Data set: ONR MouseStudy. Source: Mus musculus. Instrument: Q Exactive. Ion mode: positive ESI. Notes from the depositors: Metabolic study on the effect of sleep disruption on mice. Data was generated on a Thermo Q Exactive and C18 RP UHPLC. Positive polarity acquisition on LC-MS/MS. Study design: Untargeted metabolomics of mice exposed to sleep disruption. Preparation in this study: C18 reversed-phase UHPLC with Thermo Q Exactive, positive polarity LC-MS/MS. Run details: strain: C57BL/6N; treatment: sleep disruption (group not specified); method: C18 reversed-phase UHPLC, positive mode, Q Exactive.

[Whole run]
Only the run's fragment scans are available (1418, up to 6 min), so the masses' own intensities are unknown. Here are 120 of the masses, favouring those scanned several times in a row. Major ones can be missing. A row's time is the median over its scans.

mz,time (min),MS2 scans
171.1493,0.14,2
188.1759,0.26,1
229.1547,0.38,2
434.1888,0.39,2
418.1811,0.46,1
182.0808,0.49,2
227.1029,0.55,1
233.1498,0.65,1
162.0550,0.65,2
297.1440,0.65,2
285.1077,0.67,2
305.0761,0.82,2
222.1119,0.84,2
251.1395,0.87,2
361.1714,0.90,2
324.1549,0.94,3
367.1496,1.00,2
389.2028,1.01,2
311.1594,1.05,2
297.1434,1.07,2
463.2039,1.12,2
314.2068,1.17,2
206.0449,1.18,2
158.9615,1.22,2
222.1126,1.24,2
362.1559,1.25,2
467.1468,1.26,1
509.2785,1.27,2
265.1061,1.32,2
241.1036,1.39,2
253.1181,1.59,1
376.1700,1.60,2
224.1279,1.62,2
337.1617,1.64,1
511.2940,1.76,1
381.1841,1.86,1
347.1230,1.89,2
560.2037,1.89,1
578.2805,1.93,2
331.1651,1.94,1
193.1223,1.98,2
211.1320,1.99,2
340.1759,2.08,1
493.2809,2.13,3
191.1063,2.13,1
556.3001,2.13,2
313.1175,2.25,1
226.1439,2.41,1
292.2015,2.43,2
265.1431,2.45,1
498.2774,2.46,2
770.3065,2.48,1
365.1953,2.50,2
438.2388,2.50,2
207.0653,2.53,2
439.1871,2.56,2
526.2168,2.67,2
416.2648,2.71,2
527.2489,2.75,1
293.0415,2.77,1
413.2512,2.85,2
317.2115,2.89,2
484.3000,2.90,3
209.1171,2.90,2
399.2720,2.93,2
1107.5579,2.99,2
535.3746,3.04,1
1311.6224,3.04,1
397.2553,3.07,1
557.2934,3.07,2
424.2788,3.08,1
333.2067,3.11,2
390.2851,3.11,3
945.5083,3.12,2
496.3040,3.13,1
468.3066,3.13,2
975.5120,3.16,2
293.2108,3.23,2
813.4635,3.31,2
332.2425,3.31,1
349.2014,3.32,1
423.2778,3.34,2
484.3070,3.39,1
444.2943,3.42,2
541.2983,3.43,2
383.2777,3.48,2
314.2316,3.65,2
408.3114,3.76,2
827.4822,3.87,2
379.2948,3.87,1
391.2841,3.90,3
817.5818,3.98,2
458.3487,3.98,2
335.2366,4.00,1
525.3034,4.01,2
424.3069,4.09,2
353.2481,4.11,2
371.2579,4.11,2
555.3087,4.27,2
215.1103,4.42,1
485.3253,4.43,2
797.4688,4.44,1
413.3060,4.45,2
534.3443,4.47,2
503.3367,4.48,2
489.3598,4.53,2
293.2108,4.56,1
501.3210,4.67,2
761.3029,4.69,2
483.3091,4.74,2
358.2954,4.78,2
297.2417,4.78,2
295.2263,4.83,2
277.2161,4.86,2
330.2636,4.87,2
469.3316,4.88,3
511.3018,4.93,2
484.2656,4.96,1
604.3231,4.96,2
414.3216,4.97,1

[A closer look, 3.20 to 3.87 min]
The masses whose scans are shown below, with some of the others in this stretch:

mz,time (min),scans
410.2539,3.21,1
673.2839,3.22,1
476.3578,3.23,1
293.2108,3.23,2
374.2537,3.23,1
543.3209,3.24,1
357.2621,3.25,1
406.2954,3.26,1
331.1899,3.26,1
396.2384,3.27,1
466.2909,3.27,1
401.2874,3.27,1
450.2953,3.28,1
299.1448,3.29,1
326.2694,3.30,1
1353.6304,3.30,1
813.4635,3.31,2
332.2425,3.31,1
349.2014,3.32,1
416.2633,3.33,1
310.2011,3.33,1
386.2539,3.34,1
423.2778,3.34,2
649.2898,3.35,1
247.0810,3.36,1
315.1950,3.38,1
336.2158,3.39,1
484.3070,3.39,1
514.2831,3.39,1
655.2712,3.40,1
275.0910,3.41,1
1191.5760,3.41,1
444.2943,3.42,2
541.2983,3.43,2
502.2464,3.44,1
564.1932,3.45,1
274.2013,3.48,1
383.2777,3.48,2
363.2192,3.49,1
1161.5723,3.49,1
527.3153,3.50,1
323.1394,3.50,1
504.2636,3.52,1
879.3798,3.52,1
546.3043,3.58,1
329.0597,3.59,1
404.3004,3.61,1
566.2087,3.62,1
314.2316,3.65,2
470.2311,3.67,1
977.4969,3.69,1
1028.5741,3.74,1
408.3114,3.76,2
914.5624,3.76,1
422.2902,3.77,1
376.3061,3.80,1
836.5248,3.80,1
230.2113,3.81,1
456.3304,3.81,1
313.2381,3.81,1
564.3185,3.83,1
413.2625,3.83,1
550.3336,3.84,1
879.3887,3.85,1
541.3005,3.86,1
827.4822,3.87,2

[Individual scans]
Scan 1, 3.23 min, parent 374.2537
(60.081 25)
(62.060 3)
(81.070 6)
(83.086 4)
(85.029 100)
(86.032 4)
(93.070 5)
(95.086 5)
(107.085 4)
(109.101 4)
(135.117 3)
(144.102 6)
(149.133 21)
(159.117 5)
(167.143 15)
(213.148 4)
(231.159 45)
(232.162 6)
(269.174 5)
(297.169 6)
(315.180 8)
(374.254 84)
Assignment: [M+H]+ of CAR 12:1;O2, C19H35NO6 (rule-based lipid annotation).
Peaks: 60.081 C3H10N+; 81.070 C6H9+; 85.029 C4H5O2+; 93.070 C7H9+; 95.086 C7H11+; 144.102 C7H14NO2+; 149.133 C11H17+; 159.117 C12H15+; 167.143 C11H19O+; 213.148 C12H21O3+; 231.159 C12H23O4+; 269.174 C15H25O4+; 297.169 C16H25O5+; 315.180 C16H27O6+; 374.254 C19H36NO6+ precursor

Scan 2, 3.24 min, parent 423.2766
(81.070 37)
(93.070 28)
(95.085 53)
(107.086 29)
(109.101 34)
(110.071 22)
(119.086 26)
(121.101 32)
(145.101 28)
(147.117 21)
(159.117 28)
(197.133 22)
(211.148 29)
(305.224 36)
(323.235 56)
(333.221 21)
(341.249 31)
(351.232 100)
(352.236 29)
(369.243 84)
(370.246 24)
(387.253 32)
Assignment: Low-mass fragments fit 159.117 C12H15+, 147.117 C11H15+, 145.101 C11H13+, 121.101 C9H13+, 119.086 C9H11+, 110.071 C5H8N3+, 109.101 C8H13+, 107.086 C8H11+, 95.085 C7H11+, 93.070 C7H9+, 81.070 C6H9+. Commonly read as 110.071 (histidine immonium), though other structures fit. Candidate ion formulas, none certain: C25H35N4O2+ 0.14. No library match.

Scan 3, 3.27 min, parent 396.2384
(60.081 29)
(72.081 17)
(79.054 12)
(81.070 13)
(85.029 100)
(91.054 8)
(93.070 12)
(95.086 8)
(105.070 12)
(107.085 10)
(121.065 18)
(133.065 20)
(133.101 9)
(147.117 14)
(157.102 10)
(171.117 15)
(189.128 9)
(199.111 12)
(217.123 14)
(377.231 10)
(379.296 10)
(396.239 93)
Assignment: Appears at about the same time as scan 1, and together they fit one molecule, C19H35NO6, as [M+H]+ there and [M+Na]+ here. Going by this scan only: Lipid: CAR 14:4;O2 (C21H33NO6, [M+H]+).
Peaks: 60.081 C3H10N+; 72.081 C4H10N+; 79.054 C6H7+; 81.070 C6H9+; 85.029 C4H5O2+; 91.054 C7H7+; 93.070 C7H9+; 95.086 C7H11+; 105.070 C8H9+; 107.085 C8H11+; 121.065 C8H9O+; 133.065 C9H9O+; 133.101 C10H13+; 147.117 C11H15+; 157.102 C12H13+; 171.117 C13H15+; 189.128 C13H17O+; 199.111 C14H15O+; 217.123 C14H17O2+; 396.239 C21H34NO6+ precursor

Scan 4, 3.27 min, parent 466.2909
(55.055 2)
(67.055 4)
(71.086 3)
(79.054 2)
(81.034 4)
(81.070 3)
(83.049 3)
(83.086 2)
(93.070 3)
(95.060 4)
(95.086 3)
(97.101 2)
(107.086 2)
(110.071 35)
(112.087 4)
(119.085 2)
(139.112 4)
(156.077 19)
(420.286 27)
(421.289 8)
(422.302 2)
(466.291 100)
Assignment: Best ion formula, uncertain: C24H40N3O6+.
Peaks: 55.055 C4H7+; 67.055 C5H7+; 71.086 C5H11+; 79.054 C6H7+; 81.034 C5H5O+; 81.070 C6H9+; 83.049 C5H7O+; 83.086 C6H11+; 93.070 C7H9+; 95.060 C5H7N2+; 95.086 C7H11+; 97.101 C7H13+; 107.086 C8H11+; 110.071 C5H8N3+; 112.087 C5H10N3+; 119.085 C9H11+; 139.112 C9H15O+; 156.077 C6H10N3O2+; 420.286 C23H38N3O4+; 422.302 C23H40N3O4+; 466.291 C24H40N3O6+ precursor

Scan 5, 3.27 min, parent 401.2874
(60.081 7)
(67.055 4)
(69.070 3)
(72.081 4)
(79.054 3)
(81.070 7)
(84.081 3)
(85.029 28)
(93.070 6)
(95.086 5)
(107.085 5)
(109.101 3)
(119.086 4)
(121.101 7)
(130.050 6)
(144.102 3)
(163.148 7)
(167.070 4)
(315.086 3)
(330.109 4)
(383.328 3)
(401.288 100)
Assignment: Low-mass fragments fit 163.148 C12H19+, 130.050 C5H8NO3+, 121.101 C9H13+, 119.086 C9H11+, 109.101 C8H13+, 107.085 C8H11+, 95.086 C7H11+, 93.070 C7H9+, 85.029 C4H5O2+, 84.081 C5H10N+, 81.070 C6H9+, 79.054 C6H7+, 72.081 C4H10N+, 69.070 C5H9+, 67.055 C5H7+, 60.081 C3H10N+. Commonly read as 85.029 (the acylcarnitine marker), though other structures fit. No confident formula. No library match.

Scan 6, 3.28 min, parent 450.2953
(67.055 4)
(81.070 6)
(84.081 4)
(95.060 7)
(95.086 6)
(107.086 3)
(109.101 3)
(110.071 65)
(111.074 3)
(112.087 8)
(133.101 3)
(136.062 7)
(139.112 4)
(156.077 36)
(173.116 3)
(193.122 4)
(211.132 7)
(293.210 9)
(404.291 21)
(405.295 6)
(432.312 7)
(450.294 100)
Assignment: Ion C24H40N3O5+, likely [M+H]+ of C24H39N3O5; structure open. Class: Carboxylic acids and derivatives.
Peaks: 67.055 C5H7+; 81.070 C6H9+; 84.081 C5H10N+; 95.060 C5H7N2+; 95.086 C7H11+; 107.086 C8H11+; 109.101 C8H13+; 110.071 C5H8N3+; 112.087 C5H10N3+; 133.101 C10H13+; 139.112 C9H15O+; 156.077 C6H10N3O2+; 193.122 C12H17O2+; 211.132 C12H19O3+; 293.210 C18H29O3+; 404.291 C23H38N3O3+; 450.294 C24H40N3O5+ precursor

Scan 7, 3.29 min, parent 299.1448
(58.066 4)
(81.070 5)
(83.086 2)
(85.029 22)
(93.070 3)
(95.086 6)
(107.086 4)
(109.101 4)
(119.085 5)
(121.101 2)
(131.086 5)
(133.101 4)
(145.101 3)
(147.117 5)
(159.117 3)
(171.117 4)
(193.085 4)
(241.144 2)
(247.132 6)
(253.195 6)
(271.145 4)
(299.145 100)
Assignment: Low-mass fragments fit 171.117 C13H15+, 159.117 C12H15+, 147.117 C11H15+, 145.101 C11H13+, 133.101 C10H13+, 131.086 C10H11+, 121.101 C9H13+, 119.085 C9H11+, 109.101 C8H13+, 107.086 C8H11+, 95.086 C7H11+, 93.070 C7H9+, 85.029 C4H5O2+, 83.086 C6H11+, 81.070 C6H9+, 58.066 C3H8N+. No confident formula. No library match.

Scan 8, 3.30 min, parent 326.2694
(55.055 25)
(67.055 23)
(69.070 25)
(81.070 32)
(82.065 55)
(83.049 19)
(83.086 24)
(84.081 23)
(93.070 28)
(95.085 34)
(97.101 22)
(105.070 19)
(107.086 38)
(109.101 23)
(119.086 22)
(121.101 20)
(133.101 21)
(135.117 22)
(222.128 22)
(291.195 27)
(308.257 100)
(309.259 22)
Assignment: Tentatively the lipid SPB 19:3;O3 (C19H35NO3, [M+H]+).
Peaks: 55.055 C4H7+; 67.055 C5H7+; 69.070 C5H9+; 81.070 C6H9+; 82.065 C5H8N+; 83.049 C5H7O+; 83.086 C6H11+; 84.081 C5H10N+; 93.070 C7H9+; 95.085 C7H11+; 97.101 C7H13+; 105.070 C8H9+; 107.086 C8H11+; 109.101 C8H13+; 119.086 C9H11+; 121.101 C9H13+; 133.101 C10H13+; 135.117 C10H15+; 308.257 C19H34NO2+

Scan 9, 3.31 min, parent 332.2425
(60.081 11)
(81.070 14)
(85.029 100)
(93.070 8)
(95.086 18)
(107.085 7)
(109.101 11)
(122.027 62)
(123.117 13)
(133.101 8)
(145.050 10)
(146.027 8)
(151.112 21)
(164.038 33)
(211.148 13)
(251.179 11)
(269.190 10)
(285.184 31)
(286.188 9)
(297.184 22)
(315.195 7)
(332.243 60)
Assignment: Fragments are those of a acylcarnitine. Mass fits CAR 10:0;O, C17H33NO5, as [M+H]+.
Peaks: 60.081 C3H10N+; 81.070 C6H9+; 85.029 C4H5O2+; 93.070 C7H9+; 95.086 C7H11+; 107.085 C8H11+; 109.101 C8H13+; 123.117 C9H15+; 133.101 C10H13+; 145.050 C6H9O4+; 151.112 C10H15O+; 332.243 C17H34NO5+ precursor

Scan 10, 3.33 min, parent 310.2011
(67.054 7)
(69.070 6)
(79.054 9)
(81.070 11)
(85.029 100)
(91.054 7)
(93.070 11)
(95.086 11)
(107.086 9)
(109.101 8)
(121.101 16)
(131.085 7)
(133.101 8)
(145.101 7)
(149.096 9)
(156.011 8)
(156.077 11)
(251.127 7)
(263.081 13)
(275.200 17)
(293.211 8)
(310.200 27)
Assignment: Level 3: CAR 10:3 | C17H27NO4 | [M+H]+.
Peaks: 67.054 C5H7+; 69.070 C5H9+; 79.054 C6H7+; 81.070 C6H9+; 85.029 C4H5O2+; 91.054 C7H7+; 93.070 C7H9+; 95.086 C7H11+; 107.086 C8H11+; 109.101 C8H13+; 121.101 C9H13+; 131.085 C10H11+; 133.101 C10H13+; 145.101 C11H13+; 149.096 C10H13O+; 251.127 C14H19O4+; 310.200 C17H28NO4+ precursor

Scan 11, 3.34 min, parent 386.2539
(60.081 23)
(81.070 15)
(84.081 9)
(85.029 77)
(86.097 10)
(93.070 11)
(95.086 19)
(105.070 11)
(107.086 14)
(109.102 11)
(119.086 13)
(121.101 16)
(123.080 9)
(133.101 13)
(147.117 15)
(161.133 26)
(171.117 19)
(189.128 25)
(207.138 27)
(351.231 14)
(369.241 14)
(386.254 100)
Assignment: CAR 13:2;O2, C20H35NO6, [M+H]+; acylcarnitine by its class-specific fragments.
Peaks: 60.081 C3H10N+; 81.070 C6H9+; 84.081 C5H10N+; 85.029 C4H5O2+; 86.097 C5H12N+; 93.070 C7H9+; 95.086 C7H11+; 105.070 C8H9+; 107.086 C8H11+; 109.102 C8H13+; 119.086 C9H11+; 121.101 C9H13+; 123.080 C8H11O+; 133.101 C10H13+; 147.117 C11H15+; 161.133 C12H17+; 171.117 C13H15+; 189.128 C13H17O+; 207.138 C13H19O2+; 386.254 C20H36NO6+ precursor

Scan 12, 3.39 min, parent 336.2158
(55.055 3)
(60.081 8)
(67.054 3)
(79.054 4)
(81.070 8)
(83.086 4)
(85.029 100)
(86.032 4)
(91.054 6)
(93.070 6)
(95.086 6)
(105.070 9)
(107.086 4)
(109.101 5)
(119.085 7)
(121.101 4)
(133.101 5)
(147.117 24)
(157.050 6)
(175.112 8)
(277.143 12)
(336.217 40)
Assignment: Composition C19H30NO4+; not identified further. Class: Fatty Acyls.
Peaks: 60.081 C3H10N+; 81.070 C6H9+; 85.029 C4H5O2+; 91.054 C7H7+; 93.070 C7H9+; 95.086 C7H11+; 105.070 C8H9+; 109.101 C8H13+; 119.085 C9H11+; 121.101 C9H13+; 133.101 C10H13+; 147.117 C11H15+; 157.050 C7H9O4+; 175.112 C12H15O+; 277.143 C16H21O4+; 336.217 C19H30NO4+ precursor

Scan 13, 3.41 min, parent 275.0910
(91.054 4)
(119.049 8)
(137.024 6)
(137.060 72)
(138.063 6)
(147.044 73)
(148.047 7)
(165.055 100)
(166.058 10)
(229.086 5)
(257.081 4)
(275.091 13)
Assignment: Ion C15H15O5+, likely [M+H]+ of C15H14O5; structure open. Class: Stilbenes.
Possible structures for C15H14O5 [M+H]+ (probability): 1,2-bis(3,4-dihydroxyphenyl)propan-1-one, CC(C(=O)c1ccc(O)c(O)c1)c1ccc(O)c(O)c1: 0.18; not listed: 0.82
Peaks: 119.049 C8H7O+; 137.024 C7H5O3+; 137.060 C8H9O2+; 147.044 C9H7O2+; 165.055 C9H9O3+; 229.086 C14H13O3+; 275.091 C15H15O5+ precursor

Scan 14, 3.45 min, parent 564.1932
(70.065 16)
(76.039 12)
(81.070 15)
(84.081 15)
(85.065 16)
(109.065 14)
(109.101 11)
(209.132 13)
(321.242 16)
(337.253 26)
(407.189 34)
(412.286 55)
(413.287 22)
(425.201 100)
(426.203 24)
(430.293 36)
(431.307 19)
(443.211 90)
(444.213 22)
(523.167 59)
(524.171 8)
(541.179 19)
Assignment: Low-mass fragments fit 109.101 C8H13+, 85.065 C5H9O+, 84.081 C5H10N+, 81.070 C6H9+, 76.039 C2H6NO2+, 70.065 C4H8N+. Commonly read as 70.065 (proline immonium), though other structures fit. No confident formula. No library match.

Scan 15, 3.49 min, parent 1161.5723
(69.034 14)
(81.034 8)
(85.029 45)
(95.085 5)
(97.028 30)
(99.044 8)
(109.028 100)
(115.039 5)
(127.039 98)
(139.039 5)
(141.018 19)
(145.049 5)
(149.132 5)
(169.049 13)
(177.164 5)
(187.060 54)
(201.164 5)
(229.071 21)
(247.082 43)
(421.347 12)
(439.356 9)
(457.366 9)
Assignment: Composition C56H89O25+; not identified further. Class: Organooxygen compounds.
Peaks: 69.034 C4H5O+; 81.034 C5H5O+; 85.029 C4H5O2+; 95.085 C7H11+; 97.028 C5H5O2+; 99.044 C5H7O2+; 109.028 C6H5O2+; 115.039 C5H7O3+; 127.039 C6H7O3+; 139.039 C7H7O3+; 141.018 C6H5O4+; 145.049 C6H9O4+; 149.132 C11H17+; 169.049 C8H9O4+; 177.164 C13H21+; 187.060 C8H11O5+; 201.164 C15H21+; 229.071 C10H13O6+; 247.082 C10H15O7+; 421.347 C30H45O+; 439.356 C30H47O2+; 457.366 C30H49O3+

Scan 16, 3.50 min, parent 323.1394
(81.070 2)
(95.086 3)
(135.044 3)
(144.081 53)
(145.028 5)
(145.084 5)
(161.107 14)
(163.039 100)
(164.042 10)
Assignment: Ion C19H19N2O3+, likely [M+H]+ of C19H18N2O3; structure open. Class: Indoles and derivatives.
Possible structures for C19H18N2O3 [M+H]+ (probability): O=C(C=Cc1ccc(O)c(O)c1)NCCc1c[nH]c2ccccc12: 0.24; O=C(C=Cc1ccc(O)c(O)c1)NCCc1cc2ccccc2[nH]1: 0.08; not listed: 0.68
Peaks: 144.081 C10H10N+; 145.028 C9H5O2+; 161.107 C10H13N2+; 163.039 C9H7O3+

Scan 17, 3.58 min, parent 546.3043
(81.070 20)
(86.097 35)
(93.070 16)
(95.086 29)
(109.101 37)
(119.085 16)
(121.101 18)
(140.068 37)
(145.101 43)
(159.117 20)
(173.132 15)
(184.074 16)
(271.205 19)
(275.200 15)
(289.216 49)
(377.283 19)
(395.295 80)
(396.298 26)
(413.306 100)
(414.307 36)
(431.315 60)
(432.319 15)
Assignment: Best ion formula, uncertain: C30H44NO8+. This spectrum alone may not be enough to confirm it.
Peaks: 81.070 C6H9+; 93.070 C7H9+; 95.086 C7H11+; 109.101 C8H13+; 119.085 C9H11+; 121.101 C9H13+; 145.101 C11H13+; 159.117 C12H15+; 173.132 C13H17+; 271.205 C19H27O+; 275.200 C18H27O2+; 289.216 C19H29O2+; 377.283 C27H37O+; 395.295 C27H39O2+; 413.306 C27H41O3+; 431.315 C27H43O4+

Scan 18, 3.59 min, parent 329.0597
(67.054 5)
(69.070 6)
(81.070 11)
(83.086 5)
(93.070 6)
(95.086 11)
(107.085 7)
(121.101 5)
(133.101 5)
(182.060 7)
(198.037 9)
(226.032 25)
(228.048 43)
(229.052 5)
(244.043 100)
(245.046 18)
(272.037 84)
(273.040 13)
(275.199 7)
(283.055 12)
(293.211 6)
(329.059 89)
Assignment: Ion C16H13N2O4S+, likely [M+H]+ of C16H12N2O4S; structure open. Class: Carboxylic acids and derivatives.
Peaks: 67.054 C5H7+; 182.060 C12H8NO+; 198.037 C12H8NS+; 226.032 C13H8NOS+; 228.048 C13H10NOS+; 244.043 C13H10NO2S+; 272.037 C14H10NO3S+; 283.055 C15H11N2O2S+; 329.059 C16H13N2O4S+ precursor

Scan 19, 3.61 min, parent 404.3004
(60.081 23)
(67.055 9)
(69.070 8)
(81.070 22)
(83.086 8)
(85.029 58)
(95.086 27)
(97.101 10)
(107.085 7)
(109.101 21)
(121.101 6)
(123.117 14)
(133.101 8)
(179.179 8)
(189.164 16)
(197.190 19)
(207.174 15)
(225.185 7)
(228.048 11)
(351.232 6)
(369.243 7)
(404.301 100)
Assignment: Lipid: CAR 14:0;O2 (C21H41NO6, [M+H]+).
Peaks: 60.081 C3H10N+; 67.055 C5H7+; 69.070 C5H9+; 81.070 C6H9+; 83.086 C6H11+; 85.029 C4H5O2+; 95.086 C7H11+; 97.101 C7H13+; 107.085 C8H11+; 109.101 C8H13+; 121.101 C9H13+; 123.117 C9H15+; 133.101 C10H13+; 179.179 C13H23+; 189.164 C14H21+; 197.190 C13H25O+; 207.174 C14H23O+; 225.185 C14H25O2+; 404.301 C21H42NO6+ precursor

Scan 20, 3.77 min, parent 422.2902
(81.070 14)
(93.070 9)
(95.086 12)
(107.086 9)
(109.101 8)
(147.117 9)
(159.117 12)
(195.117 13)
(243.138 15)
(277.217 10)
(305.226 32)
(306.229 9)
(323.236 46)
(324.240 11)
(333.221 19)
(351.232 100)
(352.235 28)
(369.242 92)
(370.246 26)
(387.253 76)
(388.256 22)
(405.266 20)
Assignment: [M+NH4]+ of C24H36O5; a weak lead is 3a-7,12-diketo-cholanic-acid, CC(CCC(=O)O)C1CCC2C3C(=O)CC4CC(O)CCC4(C)C3CC(=O)C12C or something close to it. Class: Steroids and steroid derivatives.
Possible structures for C24H36O5 [M+NH4]+ (probability): 3a-7,12-diketo-cholanic-acid, CC(CCC(=O)O)C1CCC2C3C(=O)CC4CC(O)CCC4(C)C3CC(=O)C12C: 0.33; 3alpha-Hydroxy-1,7-dioxo-5beta-cholan-24-oic Acid, CC(CCC(=O)O)C1CCC2C3C(=O)CC4CC(O)CC(=O)C4(C)C3CCC12C: 0.05; CC(CCC(=O)O)C1CCC2C3CC(=O)C4CC(=O)CCC4(C)C3CC(O)C12C: 0.03; not listed: 0.59
Peaks: 81.070 C6H9+; 93.070 C7H9+; 95.086 C7H11+; 107.086 C8H11+; 109.101 C8H13+; 147.117 C11H15+; 159.117 C12H15+; 195.117 C15H15+; 277.217 C18H29O2+; 305.226 C23H29+; 323.236 C23H31O+; 333.221 C24H29O+; 351.232 C24H31O2+; 369.242 C24H33O3+; 387.253 C24H35O4+; 405.266 C24H37O5+

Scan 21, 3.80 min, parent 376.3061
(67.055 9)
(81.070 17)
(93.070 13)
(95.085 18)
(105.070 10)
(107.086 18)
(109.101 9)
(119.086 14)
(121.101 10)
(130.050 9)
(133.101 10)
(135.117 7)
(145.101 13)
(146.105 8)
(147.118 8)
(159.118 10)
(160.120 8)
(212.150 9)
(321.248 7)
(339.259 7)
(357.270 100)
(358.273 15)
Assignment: Best ion formula, uncertain: C20H42NO5+. This scan alone may not settle the call.
Peaks: 67.055 C5H7+; 81.070 C6H9+; 93.070 C7H9+; 95.085 C7H11+; 105.070 C8H9+; 107.086 C8H11+; 109.101 C8H13+; 119.086 C9H11+; 121.101 C9H13+; 130.050 C5H8NO3+; 133.101 C10H13+; 135.117 C10H15+; 145.101 C11H13+; 147.118 C11H15+; 159.118 C12H15+

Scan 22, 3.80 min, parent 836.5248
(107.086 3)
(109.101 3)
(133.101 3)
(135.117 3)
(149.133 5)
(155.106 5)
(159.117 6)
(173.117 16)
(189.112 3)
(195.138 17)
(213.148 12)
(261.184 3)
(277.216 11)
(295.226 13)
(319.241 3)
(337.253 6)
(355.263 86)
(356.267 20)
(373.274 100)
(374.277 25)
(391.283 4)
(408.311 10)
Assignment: Low-mass fragments fit 159.117 C12H15+, 149.133 C11H17+. No confident formula. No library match.

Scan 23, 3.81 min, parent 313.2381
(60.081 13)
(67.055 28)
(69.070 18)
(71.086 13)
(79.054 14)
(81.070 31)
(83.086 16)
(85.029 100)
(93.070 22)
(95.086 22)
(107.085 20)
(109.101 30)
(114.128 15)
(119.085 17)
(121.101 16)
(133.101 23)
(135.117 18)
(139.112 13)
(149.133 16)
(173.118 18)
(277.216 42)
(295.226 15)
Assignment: Ion C18H33O4+, likely [M+H]+ of C18H32O4; structure open.
Peaks: 67.055 C5H7+; 69.070 C5H9+; 71.086 C5H11+; 79.054 C6H7+; 81.070 C6H9+; 83.086 C6H11+; 85.029 C4H5O2+; 93.070 C7H9+; 95.086 C7H11+; 107.085 C8H11+; 109.101 C8H13+; 119.085 C9H11+; 121.101 C9H13+; 133.101 C10H13+; 135.117 C10H15+; 139.112 C9H15O+; 149.133 C11H17+; 173.118 C9H17O3+; 277.216 C18H29O2+; 295.226 C18H31O3+

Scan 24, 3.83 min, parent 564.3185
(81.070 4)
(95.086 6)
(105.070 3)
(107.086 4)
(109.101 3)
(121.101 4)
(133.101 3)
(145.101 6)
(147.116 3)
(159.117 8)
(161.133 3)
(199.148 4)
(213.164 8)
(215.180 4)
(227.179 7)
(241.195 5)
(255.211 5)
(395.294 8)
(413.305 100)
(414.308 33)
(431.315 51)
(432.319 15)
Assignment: Ion C27H50NO9S+, likely [M+NH4]+ of C27H46O9S; structure open.

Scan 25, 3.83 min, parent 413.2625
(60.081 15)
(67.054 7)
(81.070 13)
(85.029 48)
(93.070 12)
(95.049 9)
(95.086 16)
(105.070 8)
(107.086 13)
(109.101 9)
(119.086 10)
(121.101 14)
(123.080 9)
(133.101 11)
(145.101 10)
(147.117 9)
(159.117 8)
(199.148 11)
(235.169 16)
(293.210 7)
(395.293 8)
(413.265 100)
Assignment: Low-mass fragments fit 159.117 C12H15+, 147.117 C11H15+, 145.101 C11H13+, 133.101 C10H13+, 121.101 C9H13+, 119.086 C9H11+, 109.101 C8H13+, 107.086 C8H11+, 105.070 C8H9+, 95.086 C7H11+, 93.070 C7H9+, 85.029 C4H5O2+, 81.070 C6H9+, 67.054 C5H7+, 60.081 C3H10N+. Commonly read as 85.029 (the acylcarnitine marker), though other structures fit. No confident formula. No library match.

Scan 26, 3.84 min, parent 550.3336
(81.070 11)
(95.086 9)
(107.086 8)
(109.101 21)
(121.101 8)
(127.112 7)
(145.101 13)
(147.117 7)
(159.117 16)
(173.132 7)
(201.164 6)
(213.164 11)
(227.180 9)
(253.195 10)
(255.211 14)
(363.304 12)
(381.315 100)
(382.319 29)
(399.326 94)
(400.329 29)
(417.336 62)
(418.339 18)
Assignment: Low-mass fragments fit 173.132 C13H17+, 159.117 C12H15+, 147.117 C11H15+, 145.101 C11H13+, 121.101 C9H13+, 109.101 C8H13+, 107.086 C8H11+, 95.086 C7H11+, 81.070 C6H9+. No confident formula. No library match.

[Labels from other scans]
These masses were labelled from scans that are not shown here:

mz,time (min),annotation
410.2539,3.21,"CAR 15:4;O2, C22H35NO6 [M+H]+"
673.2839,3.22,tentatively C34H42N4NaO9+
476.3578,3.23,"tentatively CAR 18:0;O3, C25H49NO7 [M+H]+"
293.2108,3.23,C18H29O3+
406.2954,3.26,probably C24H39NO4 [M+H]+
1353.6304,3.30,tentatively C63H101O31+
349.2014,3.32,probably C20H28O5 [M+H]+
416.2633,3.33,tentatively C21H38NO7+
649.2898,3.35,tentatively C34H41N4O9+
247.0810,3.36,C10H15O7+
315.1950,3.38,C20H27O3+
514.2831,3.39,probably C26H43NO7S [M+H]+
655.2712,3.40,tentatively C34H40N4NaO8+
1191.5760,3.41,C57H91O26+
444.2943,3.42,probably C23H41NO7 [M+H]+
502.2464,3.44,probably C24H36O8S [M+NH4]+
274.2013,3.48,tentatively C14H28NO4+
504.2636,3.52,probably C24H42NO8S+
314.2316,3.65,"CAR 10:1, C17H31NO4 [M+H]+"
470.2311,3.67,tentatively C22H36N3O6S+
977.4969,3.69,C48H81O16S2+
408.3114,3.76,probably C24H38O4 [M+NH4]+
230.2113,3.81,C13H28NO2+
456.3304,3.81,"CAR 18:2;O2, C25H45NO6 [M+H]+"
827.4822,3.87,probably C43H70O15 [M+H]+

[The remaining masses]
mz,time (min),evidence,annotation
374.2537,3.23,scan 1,"CAR 12:1;O2, C19H35NO6 [M+H]+"
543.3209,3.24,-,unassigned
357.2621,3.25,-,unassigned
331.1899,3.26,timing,probably [M+H-H2O]+ of the molecule that gives 349.2014 (C20H28O5)
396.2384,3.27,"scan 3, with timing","CAR 14:4;O2, C21H33NO6 [M+H]+, though it may just be [M+Na]+ of the molecule that gives 374.2537 (CAR 12:1;O2)"
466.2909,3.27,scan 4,tentatively C24H40N3O6+
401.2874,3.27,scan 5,unassigned
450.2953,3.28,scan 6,probably C24H39N3O5 [M+H]+
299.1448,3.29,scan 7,unassigned
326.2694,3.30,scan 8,"tentatively SPB 19:3;O3, C19H35NO3 [M+H]+"
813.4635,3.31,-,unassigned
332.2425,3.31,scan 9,"CAR 10:0;O, C17H33NO5 [M+H]+"
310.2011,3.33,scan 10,"CAR 10:3, C17H27NO4 [M+H]+"
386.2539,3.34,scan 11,"CAR 13:2;O2, C20H35NO6 [M+H]+"
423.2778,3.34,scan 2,unassigned
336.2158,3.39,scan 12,C19H30NO4+
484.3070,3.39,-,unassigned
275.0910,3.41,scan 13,probably C15H14O5 [M+H]+
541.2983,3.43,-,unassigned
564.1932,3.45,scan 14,unassigned
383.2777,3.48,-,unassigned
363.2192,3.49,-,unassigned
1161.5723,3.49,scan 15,C56H89O25+
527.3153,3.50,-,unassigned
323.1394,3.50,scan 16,probably C19H18N2O3 [M+H]+
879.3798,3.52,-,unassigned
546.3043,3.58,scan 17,tentatively C30H44NO8+
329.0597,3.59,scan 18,probably C16H12N2O4S [M+H]+
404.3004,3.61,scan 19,"CAR 14:0;O2, C21H41NO6 [M+H]+"
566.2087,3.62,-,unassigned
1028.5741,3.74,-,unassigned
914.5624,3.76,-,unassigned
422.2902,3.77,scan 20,"tentatively 3a-7,12-diketo-cholanic-acid or an isomer, C24H36O5 [M+NH4]+"
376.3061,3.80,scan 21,tentatively C20H42NO5+
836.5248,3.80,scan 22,unassigned
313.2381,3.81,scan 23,probably C18H32O4 [M+H]+
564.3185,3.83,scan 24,probably C27H46O9S [M+NH4]+
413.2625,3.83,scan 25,unassigned
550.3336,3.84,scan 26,unassigned
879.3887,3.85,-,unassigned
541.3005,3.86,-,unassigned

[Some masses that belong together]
- At 3.32 min, 2 masses probably come from one molecule, C20H28O5: 349.2014 [M+H]+ and 331.1899 [M+H-H2O]+.